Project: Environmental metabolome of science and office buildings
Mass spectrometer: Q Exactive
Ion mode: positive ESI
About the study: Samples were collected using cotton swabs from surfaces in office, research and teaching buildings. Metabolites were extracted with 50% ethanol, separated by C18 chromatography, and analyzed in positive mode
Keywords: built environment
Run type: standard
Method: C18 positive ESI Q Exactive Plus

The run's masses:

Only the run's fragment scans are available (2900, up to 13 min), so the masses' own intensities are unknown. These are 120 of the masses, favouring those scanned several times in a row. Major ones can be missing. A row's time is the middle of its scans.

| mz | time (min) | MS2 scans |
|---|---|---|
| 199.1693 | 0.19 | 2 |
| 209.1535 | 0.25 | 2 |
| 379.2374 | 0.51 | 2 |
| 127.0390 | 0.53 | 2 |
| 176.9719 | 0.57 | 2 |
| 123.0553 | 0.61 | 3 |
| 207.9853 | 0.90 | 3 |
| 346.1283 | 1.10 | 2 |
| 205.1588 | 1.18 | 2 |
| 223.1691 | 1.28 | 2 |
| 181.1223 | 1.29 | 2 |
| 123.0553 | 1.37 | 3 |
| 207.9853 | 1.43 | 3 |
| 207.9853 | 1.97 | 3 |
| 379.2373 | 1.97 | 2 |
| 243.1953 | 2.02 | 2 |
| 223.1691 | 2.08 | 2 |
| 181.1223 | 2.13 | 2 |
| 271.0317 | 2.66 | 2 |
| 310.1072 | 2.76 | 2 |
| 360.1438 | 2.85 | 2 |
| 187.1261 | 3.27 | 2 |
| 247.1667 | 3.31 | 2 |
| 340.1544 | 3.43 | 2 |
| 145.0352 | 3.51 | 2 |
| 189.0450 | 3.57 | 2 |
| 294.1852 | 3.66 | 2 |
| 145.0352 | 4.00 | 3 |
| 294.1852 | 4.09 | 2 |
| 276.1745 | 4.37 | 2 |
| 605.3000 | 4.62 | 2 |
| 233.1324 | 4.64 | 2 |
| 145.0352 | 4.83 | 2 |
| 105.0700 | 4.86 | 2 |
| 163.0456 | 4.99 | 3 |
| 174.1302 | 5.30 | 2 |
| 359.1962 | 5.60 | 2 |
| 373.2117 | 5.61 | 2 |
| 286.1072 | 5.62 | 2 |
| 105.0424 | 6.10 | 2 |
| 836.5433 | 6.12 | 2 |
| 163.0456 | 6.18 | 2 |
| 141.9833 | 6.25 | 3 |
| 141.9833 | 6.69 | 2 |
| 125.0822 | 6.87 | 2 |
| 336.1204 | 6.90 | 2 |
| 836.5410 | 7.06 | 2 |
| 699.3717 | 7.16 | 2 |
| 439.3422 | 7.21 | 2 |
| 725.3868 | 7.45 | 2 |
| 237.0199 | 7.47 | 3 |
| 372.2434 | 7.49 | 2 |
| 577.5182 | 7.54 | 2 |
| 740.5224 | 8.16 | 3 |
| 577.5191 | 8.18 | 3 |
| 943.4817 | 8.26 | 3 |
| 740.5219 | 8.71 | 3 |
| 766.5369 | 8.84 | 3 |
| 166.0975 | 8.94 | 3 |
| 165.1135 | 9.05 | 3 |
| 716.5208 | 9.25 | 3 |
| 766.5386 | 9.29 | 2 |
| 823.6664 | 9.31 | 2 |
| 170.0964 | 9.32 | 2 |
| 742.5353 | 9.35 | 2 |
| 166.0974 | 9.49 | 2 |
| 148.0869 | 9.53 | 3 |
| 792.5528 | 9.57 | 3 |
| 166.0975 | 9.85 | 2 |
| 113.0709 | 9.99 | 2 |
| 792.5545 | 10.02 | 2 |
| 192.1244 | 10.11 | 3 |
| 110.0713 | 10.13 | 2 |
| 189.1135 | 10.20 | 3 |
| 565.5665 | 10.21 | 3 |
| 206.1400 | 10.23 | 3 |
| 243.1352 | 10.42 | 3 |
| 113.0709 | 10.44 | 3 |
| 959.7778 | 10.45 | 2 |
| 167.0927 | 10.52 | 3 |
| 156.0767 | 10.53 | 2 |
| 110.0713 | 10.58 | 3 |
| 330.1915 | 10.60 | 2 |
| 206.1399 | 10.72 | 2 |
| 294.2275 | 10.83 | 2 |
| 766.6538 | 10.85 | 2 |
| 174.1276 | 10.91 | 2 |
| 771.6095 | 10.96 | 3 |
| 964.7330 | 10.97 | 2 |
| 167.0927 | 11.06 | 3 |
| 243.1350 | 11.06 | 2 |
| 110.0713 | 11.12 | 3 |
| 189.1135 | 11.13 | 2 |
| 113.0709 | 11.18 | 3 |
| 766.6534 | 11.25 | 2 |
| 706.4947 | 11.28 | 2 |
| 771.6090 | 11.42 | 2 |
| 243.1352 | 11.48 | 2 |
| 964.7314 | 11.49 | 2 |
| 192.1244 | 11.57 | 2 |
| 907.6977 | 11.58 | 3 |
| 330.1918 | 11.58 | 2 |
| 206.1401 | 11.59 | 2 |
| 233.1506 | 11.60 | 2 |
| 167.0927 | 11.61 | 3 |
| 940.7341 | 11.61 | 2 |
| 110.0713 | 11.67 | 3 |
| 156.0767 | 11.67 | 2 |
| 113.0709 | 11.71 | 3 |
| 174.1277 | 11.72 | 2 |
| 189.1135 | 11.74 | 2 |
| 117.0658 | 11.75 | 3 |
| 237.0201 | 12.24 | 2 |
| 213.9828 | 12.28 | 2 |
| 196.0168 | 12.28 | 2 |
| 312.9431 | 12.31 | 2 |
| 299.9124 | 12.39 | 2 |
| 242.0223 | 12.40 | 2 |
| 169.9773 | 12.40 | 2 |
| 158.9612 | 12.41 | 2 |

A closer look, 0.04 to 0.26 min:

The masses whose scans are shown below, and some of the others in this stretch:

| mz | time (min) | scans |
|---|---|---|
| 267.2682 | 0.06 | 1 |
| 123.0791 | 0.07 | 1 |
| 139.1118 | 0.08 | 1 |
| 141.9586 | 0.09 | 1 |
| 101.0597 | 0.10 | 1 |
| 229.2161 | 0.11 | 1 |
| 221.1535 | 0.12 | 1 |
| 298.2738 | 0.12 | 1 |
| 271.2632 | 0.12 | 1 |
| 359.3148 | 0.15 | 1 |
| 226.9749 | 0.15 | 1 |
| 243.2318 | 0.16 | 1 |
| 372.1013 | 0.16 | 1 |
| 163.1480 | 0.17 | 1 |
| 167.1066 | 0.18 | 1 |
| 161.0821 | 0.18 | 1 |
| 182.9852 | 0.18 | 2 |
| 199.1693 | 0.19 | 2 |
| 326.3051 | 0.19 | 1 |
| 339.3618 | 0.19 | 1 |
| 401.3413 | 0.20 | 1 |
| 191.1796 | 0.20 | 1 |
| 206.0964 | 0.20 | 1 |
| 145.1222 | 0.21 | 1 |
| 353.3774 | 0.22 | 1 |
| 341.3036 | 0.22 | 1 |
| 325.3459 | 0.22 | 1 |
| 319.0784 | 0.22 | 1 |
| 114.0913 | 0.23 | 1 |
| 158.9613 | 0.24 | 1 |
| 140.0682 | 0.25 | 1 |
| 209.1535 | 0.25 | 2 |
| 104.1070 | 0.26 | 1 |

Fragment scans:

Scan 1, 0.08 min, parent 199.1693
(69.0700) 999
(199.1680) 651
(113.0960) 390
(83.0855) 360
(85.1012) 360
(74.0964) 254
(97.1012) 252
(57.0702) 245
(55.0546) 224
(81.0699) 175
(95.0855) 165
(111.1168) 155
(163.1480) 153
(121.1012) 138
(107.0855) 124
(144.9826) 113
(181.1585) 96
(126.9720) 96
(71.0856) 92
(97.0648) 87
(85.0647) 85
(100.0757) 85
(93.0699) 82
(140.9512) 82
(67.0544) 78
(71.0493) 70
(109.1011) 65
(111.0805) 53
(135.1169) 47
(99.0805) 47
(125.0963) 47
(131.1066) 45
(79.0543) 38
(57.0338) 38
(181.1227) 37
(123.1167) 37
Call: Composition C12H23O2+; not identified further. Estimated probability 1.00.
Peaks: 199.1680 C12H23O2+ (precursor); 181.1585 C12H21O+ (loss of H2O); 163.1480 C12H19+ (loss of 2 H2O); 135.1169 C10H15+; 131.1066 C7H15O2+ (loss of C5H8); 125.0963 C8H13O+ (loss of C4H10O); 121.1012 C9H13+; 113.0960 C7H13O+ (loss of C5H10O); 111.1168 C8H15+ (loss of C4H8O2); 111.0805 C7H11O+ (loss of C5H12O); 109.1011 C8H13+ (loss of C4H10O2); 107.0855 C8H11+; 99.0805 C6H11O+; 97.1012 C7H13+; 97.0648 C6H9O+; 95.0855 C7H11+; 93.0699 C7H9+; 85.1012 C6H13+; 85.0647 C5H9O+; 83.0855 C6H11+; 81.0699 C6H9+; 71.0856 C5H11+; 71.0493 C4H7O+; 69.0700 C5H9+; 67.0544 C5H7+; 57.0702 C4H9+; 55.0546 C4H7+

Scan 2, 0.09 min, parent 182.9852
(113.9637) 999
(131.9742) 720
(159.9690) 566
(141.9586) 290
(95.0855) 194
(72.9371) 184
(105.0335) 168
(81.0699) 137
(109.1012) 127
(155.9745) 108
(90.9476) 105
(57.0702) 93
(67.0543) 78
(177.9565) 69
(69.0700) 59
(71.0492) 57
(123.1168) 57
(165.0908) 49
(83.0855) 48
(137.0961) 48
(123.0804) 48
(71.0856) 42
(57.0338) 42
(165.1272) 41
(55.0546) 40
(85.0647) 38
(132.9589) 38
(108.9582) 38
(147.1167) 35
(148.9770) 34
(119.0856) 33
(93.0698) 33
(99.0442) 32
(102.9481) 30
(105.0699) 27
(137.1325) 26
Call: Reads as iron adduct ion (FeC5H7N2O2+). This scan alone may not settle the call. Estimated probability 0.92.

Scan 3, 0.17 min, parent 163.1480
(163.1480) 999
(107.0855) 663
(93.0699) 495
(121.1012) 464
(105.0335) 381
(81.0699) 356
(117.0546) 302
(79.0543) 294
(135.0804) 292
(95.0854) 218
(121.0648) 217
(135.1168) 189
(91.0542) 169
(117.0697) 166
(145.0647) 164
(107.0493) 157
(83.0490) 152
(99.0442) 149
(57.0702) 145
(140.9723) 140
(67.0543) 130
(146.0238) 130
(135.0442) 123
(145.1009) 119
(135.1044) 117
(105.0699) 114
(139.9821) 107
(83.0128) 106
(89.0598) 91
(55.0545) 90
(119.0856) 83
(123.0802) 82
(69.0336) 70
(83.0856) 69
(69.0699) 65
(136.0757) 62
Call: Composition C12H19+; not identified further. Estimated probability 1.00.
Peaks: 163.1480 C12H19+ (precursor); 135.1168 C10H15+ (loss of C2H4); 121.1012 C9H13+ (loss of C3H6); 119.0856 C9H11+ (loss of C3H8); 107.0855 C8H11+ (loss of C4H8); 105.0699 C8H9+ (loss of C4H10); 95.0854 C7H11+ (loss of C5H8); 93.0699 C7H9+ (loss of C5H10); 91.0542 C7H7+ (loss of C5H12); 83.0856 C6H11+ (loss of C6H8); 81.0699 C6H9+ (loss of C6H10); 79.0543 C6H7+ (loss of C6H12); 69.0699 C5H9+ (loss of C7H10); 67.0543 C5H7+ (loss of C7H12); 57.0702 C4H9+; 55.0545 C4H7+

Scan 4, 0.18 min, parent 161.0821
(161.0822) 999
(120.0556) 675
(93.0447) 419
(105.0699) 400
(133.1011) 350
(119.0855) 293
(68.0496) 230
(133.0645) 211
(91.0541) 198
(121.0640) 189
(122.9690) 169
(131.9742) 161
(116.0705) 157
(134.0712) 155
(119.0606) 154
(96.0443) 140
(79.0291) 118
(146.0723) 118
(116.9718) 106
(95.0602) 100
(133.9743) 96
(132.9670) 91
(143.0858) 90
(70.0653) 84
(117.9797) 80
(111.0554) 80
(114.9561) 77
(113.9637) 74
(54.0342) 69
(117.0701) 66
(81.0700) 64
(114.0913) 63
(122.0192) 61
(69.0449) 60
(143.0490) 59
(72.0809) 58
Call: Composition C8H9N4+; not identified further.

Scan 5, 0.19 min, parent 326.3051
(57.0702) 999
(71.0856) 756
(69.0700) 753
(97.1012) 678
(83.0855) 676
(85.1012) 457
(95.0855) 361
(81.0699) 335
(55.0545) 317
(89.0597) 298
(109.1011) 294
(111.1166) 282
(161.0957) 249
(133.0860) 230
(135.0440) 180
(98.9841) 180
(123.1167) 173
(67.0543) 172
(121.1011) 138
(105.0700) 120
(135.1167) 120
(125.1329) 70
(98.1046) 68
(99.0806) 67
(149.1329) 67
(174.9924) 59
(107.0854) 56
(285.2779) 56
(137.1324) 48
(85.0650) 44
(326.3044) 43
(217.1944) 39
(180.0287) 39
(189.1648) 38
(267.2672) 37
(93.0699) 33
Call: Composition C20H40NO2+; not identified further. Estimated probability 0.99.
Peaks: 326.3044 C20H40NO2+ (precursor); 285.2779 C18H37O2+ (loss of C2H3N); 149.1329 C11H17+; 137.1324 C10H17+; 135.1167 C10H15+; 125.1329 C9H17+; 123.1167 C9H15+; 121.1011 C9H13+; 111.1166 C8H15+; 109.1011 C8H13+; 107.0854 C8H11+; 105.0700 C8H9+; 99.0806 C6H11O+; 97.1012 C7H13+; 95.0855 C7H11+; 85.1012 C6H13+; 85.0650 C5H9O+; 83.0855 C6H11+; 81.0699 C6H9+; 71.0856 C5H11+; 69.0700 C5H9+; 67.0543 C5H7+; 57.0702 C4H9+; 55.0545 C4H7+

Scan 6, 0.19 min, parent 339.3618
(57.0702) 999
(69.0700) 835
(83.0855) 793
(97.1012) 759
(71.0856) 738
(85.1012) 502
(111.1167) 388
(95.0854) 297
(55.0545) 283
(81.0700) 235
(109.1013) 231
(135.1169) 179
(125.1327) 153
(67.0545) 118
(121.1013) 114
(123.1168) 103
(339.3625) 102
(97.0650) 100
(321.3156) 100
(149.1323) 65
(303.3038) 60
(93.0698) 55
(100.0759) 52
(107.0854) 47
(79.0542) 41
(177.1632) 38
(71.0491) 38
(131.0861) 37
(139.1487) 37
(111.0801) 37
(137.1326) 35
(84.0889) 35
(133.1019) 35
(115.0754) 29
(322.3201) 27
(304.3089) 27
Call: A weak lead: FOH 23:1, C23H46O, [M+H]+. Estimated probability 0.58.
Peaks: 339.3625 C23H47O+ (precursor); 125.1327 C9H17+; 123.1168 C9H15+; 111.1167 C8H15+; 109.1013 C8H13+; 97.1012 C7H13+; 95.0854 C7H11+; 85.1012 C6H13+; 83.0855 C6H11+; 81.0700 C6H9+; 71.0856 C5H11+; 69.0700 C5H9+; 67.0545 C5H7+; 57.0702 C4H9+; 55.0545 C4H7+

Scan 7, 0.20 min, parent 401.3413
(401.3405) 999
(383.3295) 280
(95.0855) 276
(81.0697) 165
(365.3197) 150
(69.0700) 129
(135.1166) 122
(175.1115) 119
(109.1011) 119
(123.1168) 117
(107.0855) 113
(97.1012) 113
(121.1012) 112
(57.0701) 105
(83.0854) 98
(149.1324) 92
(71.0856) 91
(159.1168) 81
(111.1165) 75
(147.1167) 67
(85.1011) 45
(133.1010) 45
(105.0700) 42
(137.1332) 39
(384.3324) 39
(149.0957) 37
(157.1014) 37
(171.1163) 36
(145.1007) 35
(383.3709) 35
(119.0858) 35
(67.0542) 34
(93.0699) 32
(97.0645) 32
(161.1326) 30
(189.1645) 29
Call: Composition C27H45O2+; not identified further. Estimated probability 1.00. Class: Steroids and steroid derivatives.
Peaks: 401.3405 C27H45O2+ (precursor); 365.3197 C27H41+ (loss of 2 H2O); 189.1645 C14H21+; 175.1115 C12H15O+; 171.1163 C13H15+; 161.1326 C12H17+; 159.1168 C12H15+; 157.1014 C12H13+; 149.1324 C11H17+; 149.0957 C10H13O+; 147.1167 C11H15+; 145.1007 C11H13+; 137.1332 C10H17+; 135.1166 C10H15+; 133.1010 C10H13+; 123.1168 C9H15+; 121.1012 C9H13+; 119.0858 C9H11+; 111.1165 C8H15+; 109.1011 C8H13+; 107.0855 C8H11+; 105.0700 C8H9+; 97.1012 C7H13+; 97.0645 C6H9O+; 95.0855 C7H11+; 93.0699 C7H9+; 85.1011 C6H13+; 83.0854 C6H11+; 81.0697 C6H9+; 71.0856 C5H11+; 69.0700 C5H9+; 67.0542 C5H7+; 57.0701 C4H9+

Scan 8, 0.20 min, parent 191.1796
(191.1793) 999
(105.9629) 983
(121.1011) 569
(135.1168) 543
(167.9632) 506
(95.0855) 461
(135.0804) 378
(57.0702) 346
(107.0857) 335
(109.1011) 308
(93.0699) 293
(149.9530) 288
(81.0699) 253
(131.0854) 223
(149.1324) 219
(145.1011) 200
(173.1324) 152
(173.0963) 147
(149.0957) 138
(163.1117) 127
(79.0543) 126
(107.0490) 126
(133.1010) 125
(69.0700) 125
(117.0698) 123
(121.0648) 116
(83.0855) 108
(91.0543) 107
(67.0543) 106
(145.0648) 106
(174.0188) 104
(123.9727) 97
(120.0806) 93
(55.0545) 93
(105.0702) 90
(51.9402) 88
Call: Tentative composition C14H23+. Estimated probability 0.80.
Peaks: 191.1793 C14H23+ (precursor); 149.1324 C11H17+ (loss of C3H6); 135.1168 C10H15+ (loss of C4H8); 133.1010 C10H13+ (loss of C4H10); 121.1011 C9H13+ (loss of C5H10); 109.1011 C8H13+ (loss of C6H10); 107.0857 C8H11+ (loss of C6H12); 105.0702 C8H9+ (loss of C6H14); 95.0855 C7H11+ (loss of C7H12); 93.0699 C7H9+ (loss of C7H14); 91.0543 C7H7+; 83.0855 C6H11+; 81.0699 C6H9+; 79.0543 C6H7+; 69.0700 C5H9+; 67.0543 C5H7+; 57.0702 C4H9+; 55.0545 C4H7+

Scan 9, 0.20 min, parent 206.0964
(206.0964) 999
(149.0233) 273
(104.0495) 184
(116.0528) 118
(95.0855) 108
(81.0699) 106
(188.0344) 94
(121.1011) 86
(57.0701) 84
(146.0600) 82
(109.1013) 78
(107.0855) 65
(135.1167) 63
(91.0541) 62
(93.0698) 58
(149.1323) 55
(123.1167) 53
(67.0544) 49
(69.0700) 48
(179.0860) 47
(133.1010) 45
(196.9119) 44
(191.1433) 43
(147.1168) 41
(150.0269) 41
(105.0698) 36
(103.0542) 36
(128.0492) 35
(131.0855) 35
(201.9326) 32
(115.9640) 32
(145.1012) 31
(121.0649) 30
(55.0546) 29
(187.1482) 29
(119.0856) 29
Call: Tentative composition C15H12N+. This spectrum alone may not be enough to confirm it.

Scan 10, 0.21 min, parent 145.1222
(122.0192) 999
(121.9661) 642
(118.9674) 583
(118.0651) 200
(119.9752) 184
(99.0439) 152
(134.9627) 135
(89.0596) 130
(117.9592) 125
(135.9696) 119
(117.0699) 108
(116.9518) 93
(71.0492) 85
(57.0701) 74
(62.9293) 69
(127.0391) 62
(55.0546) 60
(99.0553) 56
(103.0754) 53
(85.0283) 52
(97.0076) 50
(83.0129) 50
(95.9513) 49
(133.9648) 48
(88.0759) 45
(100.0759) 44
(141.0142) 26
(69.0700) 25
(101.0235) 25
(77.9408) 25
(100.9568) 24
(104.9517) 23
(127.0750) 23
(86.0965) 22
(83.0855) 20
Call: C8H17O2+; most likely C8H16O2 as [M+H]+. No structure assigned. Much of the strong signal is not assigned to this ion.

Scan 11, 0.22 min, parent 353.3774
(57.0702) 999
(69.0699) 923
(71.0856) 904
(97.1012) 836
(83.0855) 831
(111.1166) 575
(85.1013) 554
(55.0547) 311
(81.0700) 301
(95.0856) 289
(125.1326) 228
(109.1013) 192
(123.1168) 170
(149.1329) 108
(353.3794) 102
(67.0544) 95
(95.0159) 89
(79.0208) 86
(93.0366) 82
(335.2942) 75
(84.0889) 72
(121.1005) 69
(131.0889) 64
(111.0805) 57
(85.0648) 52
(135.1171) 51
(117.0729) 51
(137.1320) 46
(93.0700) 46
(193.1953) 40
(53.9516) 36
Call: A weak lead: FOH 24:1, C24H48O, [M+H]+. Estimated probability 0.55.
Peaks: 353.3794 C24H49O+ (precursor); 193.1953 C14H25+; 137.1320 C10H17+; 125.1326 C9H17+; 123.1168 C9H15+; 111.1166 C8H15+; 109.1013 C8H13+; 97.1012 C7H13+; 95.0856 C7H11+; 85.1013 C6H13+; 85.0648 C5H9O+; 83.0855 C6H11+; 81.0700 C6H9+; 71.0856 C5H11+; 69.0699 C5H9+; 67.0544 C5H7+; 57.0702 C4H9+; 55.0547 C4H7+

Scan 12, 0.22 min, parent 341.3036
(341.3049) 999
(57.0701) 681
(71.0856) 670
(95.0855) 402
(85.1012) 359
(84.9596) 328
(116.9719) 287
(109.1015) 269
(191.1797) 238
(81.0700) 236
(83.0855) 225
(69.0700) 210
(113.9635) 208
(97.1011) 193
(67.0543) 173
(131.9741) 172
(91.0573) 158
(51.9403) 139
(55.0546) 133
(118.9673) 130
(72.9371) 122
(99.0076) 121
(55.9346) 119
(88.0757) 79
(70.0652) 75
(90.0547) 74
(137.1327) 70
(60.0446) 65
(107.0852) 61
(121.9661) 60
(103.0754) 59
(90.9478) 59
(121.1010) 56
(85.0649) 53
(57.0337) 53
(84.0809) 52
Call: Low-mass fragments fit 137.1327 C10H17+, 121.1010 C9H13+, 109.1015 C8H13+, 107.0852 C8H11+, 103.0754 C5H11O2+, 99.0076 C4H3O3+, 97.1011 C7H13+, 95.0855 C7H11+, 90.0547 C3H8NO2+, 88.0757 C4H10NO+, 85.1012 C6H13+, 85.0649 C5H9O+, 84.0809 C5H10N+, 83.0855 C6H11+, 81.0700 C6H9+, 71.0856 C5H11+, 70.0652 C4H8N+, 69.0700 C5H9+, 67.0543 C5H7+, 60.0446 C2H6NO+, 57.0701 C4H9+, 57.0337 C3H5O+, 55.0546 C4H7+. No confident formula. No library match.

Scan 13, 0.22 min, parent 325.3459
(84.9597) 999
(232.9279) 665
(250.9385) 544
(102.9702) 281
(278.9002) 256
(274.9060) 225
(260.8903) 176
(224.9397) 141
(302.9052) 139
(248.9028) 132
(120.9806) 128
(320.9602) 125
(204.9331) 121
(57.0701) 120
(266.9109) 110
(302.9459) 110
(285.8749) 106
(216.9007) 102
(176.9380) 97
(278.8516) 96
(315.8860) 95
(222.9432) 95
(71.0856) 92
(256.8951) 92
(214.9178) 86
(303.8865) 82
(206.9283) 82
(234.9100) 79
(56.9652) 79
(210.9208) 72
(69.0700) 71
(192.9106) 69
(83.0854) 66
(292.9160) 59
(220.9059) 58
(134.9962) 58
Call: Composition C22H45O+; not identified further. This scan alone may not settle the call. Much of the strong signal is not assigned to this ion.

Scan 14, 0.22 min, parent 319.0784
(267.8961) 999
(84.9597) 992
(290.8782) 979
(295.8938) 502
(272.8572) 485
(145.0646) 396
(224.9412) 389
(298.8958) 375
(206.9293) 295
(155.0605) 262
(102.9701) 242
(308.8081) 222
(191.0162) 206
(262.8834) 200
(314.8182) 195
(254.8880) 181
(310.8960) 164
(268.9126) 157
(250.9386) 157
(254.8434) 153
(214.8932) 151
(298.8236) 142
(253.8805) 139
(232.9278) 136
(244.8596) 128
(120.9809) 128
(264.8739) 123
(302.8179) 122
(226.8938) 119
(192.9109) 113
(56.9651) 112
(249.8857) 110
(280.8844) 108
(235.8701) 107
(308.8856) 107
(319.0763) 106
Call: Composition C20H15O2S+; not identified further. This scan alone may not settle the call. Much of the strong signal is not assigned to this ion.

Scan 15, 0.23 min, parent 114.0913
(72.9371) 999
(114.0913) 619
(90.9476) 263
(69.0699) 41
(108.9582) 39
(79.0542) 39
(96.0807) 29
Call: Tentative composition C6H12NO+. Much of the strong signal is not assigned to this ion.

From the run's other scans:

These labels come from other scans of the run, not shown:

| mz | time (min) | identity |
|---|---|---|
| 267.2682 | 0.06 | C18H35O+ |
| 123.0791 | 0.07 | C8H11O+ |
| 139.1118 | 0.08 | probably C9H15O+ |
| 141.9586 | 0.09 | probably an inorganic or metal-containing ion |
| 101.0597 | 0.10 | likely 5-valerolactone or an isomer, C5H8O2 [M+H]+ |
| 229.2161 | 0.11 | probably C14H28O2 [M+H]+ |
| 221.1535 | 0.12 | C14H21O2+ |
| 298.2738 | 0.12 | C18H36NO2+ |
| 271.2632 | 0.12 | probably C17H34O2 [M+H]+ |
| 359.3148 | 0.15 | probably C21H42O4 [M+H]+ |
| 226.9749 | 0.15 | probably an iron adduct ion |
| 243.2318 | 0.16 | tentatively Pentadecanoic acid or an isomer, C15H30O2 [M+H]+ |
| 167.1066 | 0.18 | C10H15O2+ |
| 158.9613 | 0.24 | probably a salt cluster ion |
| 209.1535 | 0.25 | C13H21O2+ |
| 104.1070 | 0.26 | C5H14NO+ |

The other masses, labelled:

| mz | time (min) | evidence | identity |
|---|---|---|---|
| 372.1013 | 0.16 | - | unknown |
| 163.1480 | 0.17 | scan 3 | C12H19+ |
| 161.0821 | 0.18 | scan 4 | probably C8H9N4+ |
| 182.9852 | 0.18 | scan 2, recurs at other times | probably an iron adduct ion (perhaps background, or a peak's tail) |
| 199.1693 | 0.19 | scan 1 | C12H23O2+ |
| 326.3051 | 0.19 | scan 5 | C20H40NO2+ |
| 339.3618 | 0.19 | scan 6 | tentatively FOH 23:1, C23H46O [M+H]+ |
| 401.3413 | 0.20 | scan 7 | C27H45O2+ |
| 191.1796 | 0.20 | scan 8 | tentatively C14H23+ |
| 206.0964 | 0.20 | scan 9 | tentatively C15H12N+ |
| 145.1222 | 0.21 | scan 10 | probably C8H16O2 [M+H]+ (the spectrum may be mixed) |
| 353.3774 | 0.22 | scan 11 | tentatively FOH 24:1, C24H48O [M+H]+ |
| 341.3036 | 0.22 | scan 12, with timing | probably [M+H-H2O]+ of the molecule that gives 359.3148 (C21H42O4) |
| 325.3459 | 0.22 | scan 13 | probably C22H45O+ (the spectrum may be mixed) |
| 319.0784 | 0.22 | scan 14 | probably C20H15O2S+ (the spectrum may be mixed) |
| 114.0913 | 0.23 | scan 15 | tentatively C6H12NO+ (the spectrum may be mixed) |
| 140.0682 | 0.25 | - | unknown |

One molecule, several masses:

- At 0.15 min, 2 masses probably come from one molecule, C21H42O4: 359.3148 [M+H]+ and 341.3036 [M+H-H2O]+.